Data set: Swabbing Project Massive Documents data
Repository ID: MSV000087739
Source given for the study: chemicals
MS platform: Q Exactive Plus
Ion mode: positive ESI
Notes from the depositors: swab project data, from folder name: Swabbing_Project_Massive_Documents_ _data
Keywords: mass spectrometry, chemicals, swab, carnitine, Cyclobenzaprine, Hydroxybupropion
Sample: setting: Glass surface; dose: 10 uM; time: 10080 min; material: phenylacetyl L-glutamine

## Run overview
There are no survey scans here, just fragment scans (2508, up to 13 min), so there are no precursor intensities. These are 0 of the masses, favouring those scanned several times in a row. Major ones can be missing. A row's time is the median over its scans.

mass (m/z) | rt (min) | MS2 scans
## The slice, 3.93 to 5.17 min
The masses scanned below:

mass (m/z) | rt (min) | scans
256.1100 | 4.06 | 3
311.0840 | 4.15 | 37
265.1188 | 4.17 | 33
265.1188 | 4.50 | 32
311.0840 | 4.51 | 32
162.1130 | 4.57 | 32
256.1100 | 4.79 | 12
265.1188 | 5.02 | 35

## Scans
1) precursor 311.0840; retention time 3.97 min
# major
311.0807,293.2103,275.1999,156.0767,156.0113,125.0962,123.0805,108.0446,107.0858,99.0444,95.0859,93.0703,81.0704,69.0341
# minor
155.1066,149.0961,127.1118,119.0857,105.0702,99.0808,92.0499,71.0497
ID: [M+H]+ of C12H14N4O4S; probably Sulfadimethoxine, COc1cc(NS(=O)(=O)c2ccc(N)cc2)nc(OC)n1 or a near isomer. A better scan would help confirm this.
Structure candidates for C12H14N4O4S [M+H]+, most likely first:
- Sulfadimethoxine, COc1cc(NS(=O)(=O)c2ccc(N)cc2)nc(OC)n1 35%
- Sulfadoxine, COc1ncnc(NS(=O)(=O)c2ccc(N)cc2)c1OC 7%
- sulphamoprine, COc1cc(OC)nc(NS(=O)(=O)c2ccc(N)cc2)n1 5%
- something else 53%

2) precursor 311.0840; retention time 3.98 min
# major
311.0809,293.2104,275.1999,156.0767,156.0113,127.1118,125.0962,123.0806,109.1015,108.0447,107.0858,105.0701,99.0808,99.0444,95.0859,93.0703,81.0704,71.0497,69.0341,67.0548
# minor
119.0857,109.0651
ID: [M+H]+ of C12H14N4O4S; probably Sulfadimethoxine, COc1cc(NS(=O)(=O)c2ccc(N)cc2)nc(OC)n1 or a near isomer. A better scan would help confirm this.
Structure candidates for C12H14N4O4S [M+H]+, most likely first:
- Sulfadimethoxine, COc1cc(NS(=O)(=O)c2ccc(N)cc2)nc(OC)n1 31%
- Sulfadoxine, COc1ncnc(NS(=O)(=O)c2ccc(N)cc2)c1OC 6%
- sulphamoprine, COc1cc(OC)nc(NS(=O)(=O)c2ccc(N)cc2)n1 5%
- something else 58%

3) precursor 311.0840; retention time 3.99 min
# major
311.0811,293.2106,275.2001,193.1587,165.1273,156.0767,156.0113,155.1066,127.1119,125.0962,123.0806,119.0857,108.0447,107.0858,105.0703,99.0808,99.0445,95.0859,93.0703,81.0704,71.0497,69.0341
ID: [M+H]+ of C12H14N4O4S; probably Sulfadimethoxine, COc1cc(NS(=O)(=O)c2ccc(N)cc2)nc(OC)n1 or a near isomer. A better scan would help confirm this.
Structure candidates for C12H14N4O4S [M+H]+, most likely first:
- Sulfadimethoxine, COc1cc(NS(=O)(=O)c2ccc(N)cc2)nc(OC)n1 31%
- Sulfadoxine, COc1ncnc(NS(=O)(=O)c2ccc(N)cc2)c1OC 6%
- sulphamoprine, COc1cc(OC)nc(NS(=O)(=O)c2ccc(N)cc2)n1 5%
- something else 58%

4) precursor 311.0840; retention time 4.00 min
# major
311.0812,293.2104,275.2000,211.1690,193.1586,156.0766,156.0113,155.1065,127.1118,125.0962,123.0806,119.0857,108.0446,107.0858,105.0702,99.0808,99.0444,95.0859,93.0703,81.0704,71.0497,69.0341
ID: [M+H]+ of C12H14N4O4S; probably Sulfadimethoxine, COc1cc(NS(=O)(=O)c2ccc(N)cc2)nc(OC)n1 or a near isomer. A better scan would help confirm this.
Structure candidates for C12H14N4O4S [M+H]+, most likely first:
- Sulfadimethoxine, COc1cc(NS(=O)(=O)c2ccc(N)cc2)nc(OC)n1 35%
- Sulfadoxine, COc1ncnc(NS(=O)(=O)c2ccc(N)cc2)c1OC 7%
- sulphamoprine, COc1cc(OC)nc(NS(=O)(=O)c2ccc(N)cc2)n1 5%
- something else 53%

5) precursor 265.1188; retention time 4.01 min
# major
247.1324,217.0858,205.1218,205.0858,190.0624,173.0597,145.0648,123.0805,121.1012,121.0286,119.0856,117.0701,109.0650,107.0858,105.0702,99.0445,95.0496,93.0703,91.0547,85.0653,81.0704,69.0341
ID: Best ion formula, uncertain: C13H17N2O4+.

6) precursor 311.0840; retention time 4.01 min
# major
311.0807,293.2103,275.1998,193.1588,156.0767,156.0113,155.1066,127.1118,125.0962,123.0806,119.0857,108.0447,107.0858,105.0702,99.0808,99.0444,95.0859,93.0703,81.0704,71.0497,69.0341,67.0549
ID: [M+H]+ of C12H14N4O4S; probably Sulfadimethoxine, COc1cc(NS(=O)(=O)c2ccc(N)cc2)nc(OC)n1 or a near isomer. A better scan would help confirm this.
Structure candidates for C12H14N4O4S [M+H]+, most likely first:
- Sulfadimethoxine, COc1cc(NS(=O)(=O)c2ccc(N)cc2)nc(OC)n1 31%
- Sulfadoxine, COc1ncnc(NS(=O)(=O)c2ccc(N)cc2)c1OC 6%
- sulphamoprine, COc1cc(OC)nc(NS(=O)(=O)c2ccc(N)cc2)n1 5%
- something else 58%

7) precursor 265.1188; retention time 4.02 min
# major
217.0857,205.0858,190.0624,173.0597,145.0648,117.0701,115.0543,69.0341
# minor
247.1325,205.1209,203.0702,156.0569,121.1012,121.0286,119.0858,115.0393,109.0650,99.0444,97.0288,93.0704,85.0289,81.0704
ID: Fragment formulas: 205.0858 C12H13O3+, 173.0597 C11H9O2+, 145.0648 C10H9O+, 117.0701 C9H9+, 115.0543 C9H7+, 69.0341 C4H5O+. Best ion formula, uncertain: C13H17N2O4+.

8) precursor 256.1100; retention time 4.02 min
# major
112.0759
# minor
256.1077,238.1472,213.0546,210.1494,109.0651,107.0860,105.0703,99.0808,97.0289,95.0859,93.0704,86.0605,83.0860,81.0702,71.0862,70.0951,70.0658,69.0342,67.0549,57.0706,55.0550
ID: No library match. Candidate ion formulas, none certain: C13H19ClNO2+ 0.19. Low-mass fragments fit 86.0605 C4H8NO+, 81.0702 C6H9+, 71.0862 C5H11+, 70.0658 C4H8N+, 69.0342 C4H5O+.

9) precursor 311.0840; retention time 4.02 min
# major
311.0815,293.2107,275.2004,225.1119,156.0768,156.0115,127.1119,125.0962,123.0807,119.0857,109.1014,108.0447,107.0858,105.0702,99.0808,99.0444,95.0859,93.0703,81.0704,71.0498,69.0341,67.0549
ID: [M+H]+ of C12H14N4O4S; probably Sulfadimethoxine, COc1cc(NS(=O)(=O)c2ccc(N)cc2)nc(OC)n1 or a near isomer. A better scan would help confirm this.
Structure candidates for C12H14N4O4S [M+H]+, most likely first:
- Sulfadimethoxine, COc1cc(NS(=O)(=O)c2ccc(N)cc2)nc(OC)n1 31%
- Sulfadoxine, COc1ncnc(NS(=O)(=O)c2ccc(N)cc2)c1OC 6%
- sulphamoprine, COc1cc(OC)nc(NS(=O)(=O)c2ccc(N)cc2)n1 5%
- something else 58%

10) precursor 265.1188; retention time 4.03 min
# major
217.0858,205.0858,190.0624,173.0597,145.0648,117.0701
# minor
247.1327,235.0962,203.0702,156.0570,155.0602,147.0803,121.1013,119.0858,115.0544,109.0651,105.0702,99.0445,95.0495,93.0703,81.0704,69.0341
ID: Likely formula C13H16N2O4 ([M+H]+, ion C13H17N2O4+).

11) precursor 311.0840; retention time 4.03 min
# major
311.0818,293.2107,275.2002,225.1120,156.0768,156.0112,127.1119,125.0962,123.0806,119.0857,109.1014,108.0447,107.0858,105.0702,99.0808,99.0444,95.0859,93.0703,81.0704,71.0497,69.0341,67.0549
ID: Best ion formula, uncertain: C12H15N4O4S+. A better scan would help confirm this.

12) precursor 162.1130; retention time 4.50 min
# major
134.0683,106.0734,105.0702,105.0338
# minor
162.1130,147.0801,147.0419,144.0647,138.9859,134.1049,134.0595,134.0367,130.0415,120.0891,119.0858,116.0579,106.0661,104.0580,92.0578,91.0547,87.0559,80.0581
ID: Composition C7H16NO3+; not identified further. A better scan would help confirm this. Much of the strong signal is not assigned to this ion.

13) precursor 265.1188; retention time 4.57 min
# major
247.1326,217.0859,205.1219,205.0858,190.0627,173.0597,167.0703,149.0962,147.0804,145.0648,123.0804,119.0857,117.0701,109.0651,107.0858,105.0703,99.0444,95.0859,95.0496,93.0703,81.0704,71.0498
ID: Assigned product ions: 205.0858 C12H13O3+, 173.0597 C11H9O2+, 167.0703 C9H11O3+, 145.0648 C10H9O+, 99.0444 C5H7O2+, 93.0703 C7H9+. Best ion formula, uncertain: C13H17N2O4+.

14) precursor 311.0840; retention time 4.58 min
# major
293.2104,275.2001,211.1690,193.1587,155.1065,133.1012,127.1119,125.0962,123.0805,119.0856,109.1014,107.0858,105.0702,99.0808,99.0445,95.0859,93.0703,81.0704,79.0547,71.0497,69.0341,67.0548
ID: Tentatively Sulfadimethoxine, COc1cc(NS(=O)(=O)c2ccc(N)cc2)nc(OC)n1 or a related isomer (C12H14N4O4S, [M+H]+). A better scan would help confirm this.
Structure candidates for C12H14N4O4S [M+H]+, most likely first:
- Sulfadimethoxine, COc1cc(NS(=O)(=O)c2ccc(N)cc2)nc(OC)n1 20%
- Sulfadoxine, COc1ncnc(NS(=O)(=O)c2ccc(N)cc2)c1OC 6%
- something else 74%

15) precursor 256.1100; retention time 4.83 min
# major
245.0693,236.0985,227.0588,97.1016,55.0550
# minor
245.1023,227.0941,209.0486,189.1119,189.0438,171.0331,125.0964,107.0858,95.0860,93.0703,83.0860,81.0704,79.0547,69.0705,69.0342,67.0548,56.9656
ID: Best ion formula, uncertain: C13H19ClNO2+. A better scan would help confirm this. Much of the strong signal is not assigned to this ion.

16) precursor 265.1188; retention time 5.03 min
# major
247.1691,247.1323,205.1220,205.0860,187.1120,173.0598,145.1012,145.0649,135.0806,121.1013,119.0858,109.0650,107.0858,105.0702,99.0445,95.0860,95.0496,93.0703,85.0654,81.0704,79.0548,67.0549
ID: [M+H]+ of C13H16N2O4, probably Phenylacetylglutamine, NC(=O)CCC(NC(=O)Cc1ccccc1)C(=O)O. A better scan would help confirm this.
Structure candidates for C13H16N2O4 [M+H]+, most likely first:
- Phenylacetylglutamine, NC(=O)CCC(NC(=O)Cc1ccccc1)C(=O)O 73%
- something else 27%

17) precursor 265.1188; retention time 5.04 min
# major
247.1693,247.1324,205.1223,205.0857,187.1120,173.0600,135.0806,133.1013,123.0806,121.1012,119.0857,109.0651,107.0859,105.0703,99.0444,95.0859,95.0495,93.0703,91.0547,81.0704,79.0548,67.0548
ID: [M+H]+ of C13H16N2O4, probably Phenylacetylglutamine, NC(=O)CCC(NC(=O)Cc1ccccc1)C(=O)O. A better scan would help confirm this.
Structure candidates for C13H16N2O4 [M+H]+, most likely first:
- Phenylacetylglutamine, NC(=O)CCC(NC(=O)Cc1ccccc1)C(=O)O 74%
- something else 26%

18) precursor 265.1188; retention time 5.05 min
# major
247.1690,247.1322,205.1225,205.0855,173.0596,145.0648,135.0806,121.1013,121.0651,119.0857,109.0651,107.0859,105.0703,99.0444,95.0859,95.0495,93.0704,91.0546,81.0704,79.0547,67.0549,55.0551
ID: [M+H]+ of C13H16N2O4, probably Phenylacetylglutamine, NC(=O)CCC(NC(=O)Cc1ccccc1)C(=O)O. Class: Carboxylic acids and derivatives. A better scan would help confirm this.
Structure candidates for C13H16N2O4 [M+H]+, most likely first:
- Phenylacetylglutamine, NC(=O)CCC(NC(=O)Cc1ccccc1)C(=O)O 74%
- something else 26%

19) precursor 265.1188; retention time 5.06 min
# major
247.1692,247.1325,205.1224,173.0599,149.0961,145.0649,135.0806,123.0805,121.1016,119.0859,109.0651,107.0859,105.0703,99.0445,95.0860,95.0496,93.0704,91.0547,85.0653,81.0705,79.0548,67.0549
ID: [M+H]+ of C13H16N2O4, probably Phenylacetylglutamine, NC(=O)CCC(NC(=O)Cc1ccccc1)C(=O)O. Class: Carboxylic acids and derivatives. A better scan would help confirm this.
Structure candidates for C13H16N2O4 [M+H]+, most likely first:
- Phenylacetylglutamine, NC(=O)CCC(NC(=O)Cc1ccccc1)C(=O)O 74%
- something else 26%

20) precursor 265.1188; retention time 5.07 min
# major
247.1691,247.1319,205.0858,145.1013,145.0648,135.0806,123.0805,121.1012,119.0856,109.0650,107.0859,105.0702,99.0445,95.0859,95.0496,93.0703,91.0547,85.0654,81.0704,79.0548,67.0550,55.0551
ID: [M+H]+ of C13H16N2O4, probably Phenylacetylglutamine, NC(=O)CCC(NC(=O)Cc1ccccc1)C(=O)O. A better scan would help confirm this.
Structure candidates for C13H16N2O4 [M+H]+, most likely first:
- Phenylacetylglutamine, NC(=O)CCC(NC(=O)Cc1ccccc1)C(=O)O 74%
- something else 26%

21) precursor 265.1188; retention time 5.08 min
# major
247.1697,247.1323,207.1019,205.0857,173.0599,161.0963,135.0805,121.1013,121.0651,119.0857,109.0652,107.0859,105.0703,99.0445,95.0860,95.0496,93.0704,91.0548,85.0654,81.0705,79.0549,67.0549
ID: [M+H]+ of C13H16N2O4, probably Phenylacetylglutamine, NC(=O)CCC(NC(=O)Cc1ccccc1)C(=O)O. Class: Carboxylic acids and derivatives. A better scan would help confirm this.
Structure candidates for C13H16N2O4 [M+H]+, most likely first:
- Phenylacetylglutamine, NC(=O)CCC(NC(=O)Cc1ccccc1)C(=O)O 74%
- something else 26%

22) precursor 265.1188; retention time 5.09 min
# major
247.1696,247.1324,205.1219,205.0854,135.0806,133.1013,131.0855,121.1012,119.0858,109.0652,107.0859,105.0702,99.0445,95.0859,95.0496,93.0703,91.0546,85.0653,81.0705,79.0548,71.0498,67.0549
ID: [M+H]+ of C13H16N2O4, probably Phenylacetylglutamine, NC(=O)CCC(NC(=O)Cc1ccccc1)C(=O)O. A better scan would help confirm this.
Structure candidates for C13H16N2O4 [M+H]+, most likely first:
- Phenylacetylglutamine, NC(=O)CCC(NC(=O)Cc1ccccc1)C(=O)O 75%
- something else 25%

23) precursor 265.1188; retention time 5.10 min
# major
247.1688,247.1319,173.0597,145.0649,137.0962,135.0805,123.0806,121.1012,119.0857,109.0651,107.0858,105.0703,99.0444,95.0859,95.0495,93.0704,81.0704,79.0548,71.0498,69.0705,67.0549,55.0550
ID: [M+H]+ of C13H16N2O4, probably Phenylacetylglutamine, NC(=O)CCC(NC(=O)Cc1ccccc1)C(=O)O. Class: Carboxylic acids and derivatives. A better scan would help confirm this.
Structure candidates for C13H16N2O4 [M+H]+, most likely first:
- Phenylacetylglutamine, NC(=O)CCC(NC(=O)Cc1ccccc1)C(=O)O 75%
- something else 25%

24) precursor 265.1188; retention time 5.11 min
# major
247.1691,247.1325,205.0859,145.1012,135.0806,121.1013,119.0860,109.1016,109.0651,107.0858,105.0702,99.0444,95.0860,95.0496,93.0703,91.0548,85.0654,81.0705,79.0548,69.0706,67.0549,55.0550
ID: [M+H]+ of C13H16N2O4, probably Phenylacetylglutamine, NC(=O)CCC(NC(=O)Cc1ccccc1)C(=O)O. Class: Carboxylic acids and derivatives. A better scan would help confirm this.
Structure candidates for C13H16N2O4 [M+H]+, most likely first:
- Phenylacetylglutamine, NC(=O)CCC(NC(=O)Cc1ccccc1)C(=O)O 75%
- something else 25%

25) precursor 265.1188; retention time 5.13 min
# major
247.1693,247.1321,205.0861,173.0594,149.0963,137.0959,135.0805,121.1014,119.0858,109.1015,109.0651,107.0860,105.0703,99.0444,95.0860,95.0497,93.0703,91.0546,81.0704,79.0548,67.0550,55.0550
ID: [M+H]+ of C13H16N2O4, probably Phenylacetylglutamine, NC(=O)CCC(NC(=O)Cc1ccccc1)C(=O)O. Class: Carboxylic acids and derivatives. A better scan would help confirm this.
Structure candidates for C13H16N2O4 [M+H]+, most likely first:
- Phenylacetylglutamine, NC(=O)CCC(NC(=O)Cc1ccccc1)C(=O)O 75%
- something else 25%

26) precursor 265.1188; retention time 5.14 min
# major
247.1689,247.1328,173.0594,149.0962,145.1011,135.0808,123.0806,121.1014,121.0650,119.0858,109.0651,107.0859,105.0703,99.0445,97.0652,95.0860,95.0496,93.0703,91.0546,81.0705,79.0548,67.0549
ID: [M+H]+ of C13H16N2O4, probably Phenylacetylglutamine, NC(=O)CCC(NC(=O)Cc1ccccc1)C(=O)O. Class: Carboxylic acids and derivatives. A better scan would help confirm this.
Structure candidates for C13H16N2O4 [M+H]+, most likely first:
- Phenylacetylglutamine, NC(=O)CCC(NC(=O)Cc1ccccc1)C(=O)O 75%
- something else 25%

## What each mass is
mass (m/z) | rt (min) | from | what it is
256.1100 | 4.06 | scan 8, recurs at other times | unknown (perhaps background, or a peak's tail)
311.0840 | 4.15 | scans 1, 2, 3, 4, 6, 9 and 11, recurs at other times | likely Sulfadimethoxine or an isomer, C12H14N4O4S [M+H]+, often an added standard (perhaps background, or a peak's tail)
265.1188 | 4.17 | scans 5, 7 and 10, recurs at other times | probably C13H16N2O4 [M+H]+ (perhaps background, or a peak's tail)
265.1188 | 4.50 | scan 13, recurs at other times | tentatively C13H17N2O4+ (perhaps background, or a peak's tail)
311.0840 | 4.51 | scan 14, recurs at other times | tentatively Sulfadimethoxine or an isomer, C12H14N4O4S [M+H]+, often an added standard (perhaps background, or a peak's tail)
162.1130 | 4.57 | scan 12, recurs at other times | probably C7H16NO3+ (the spectrum may be mixed) (perhaps background, or a peak's tail)
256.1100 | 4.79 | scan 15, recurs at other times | tentatively C13H19ClNO2+ (the spectrum may be mixed) (perhaps background, or a peak's tail)
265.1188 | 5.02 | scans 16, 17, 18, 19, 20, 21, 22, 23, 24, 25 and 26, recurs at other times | likely Phenylacetylglutamine, C13H16N2O4 [M+H]+ (perhaps background, or a peak's tail)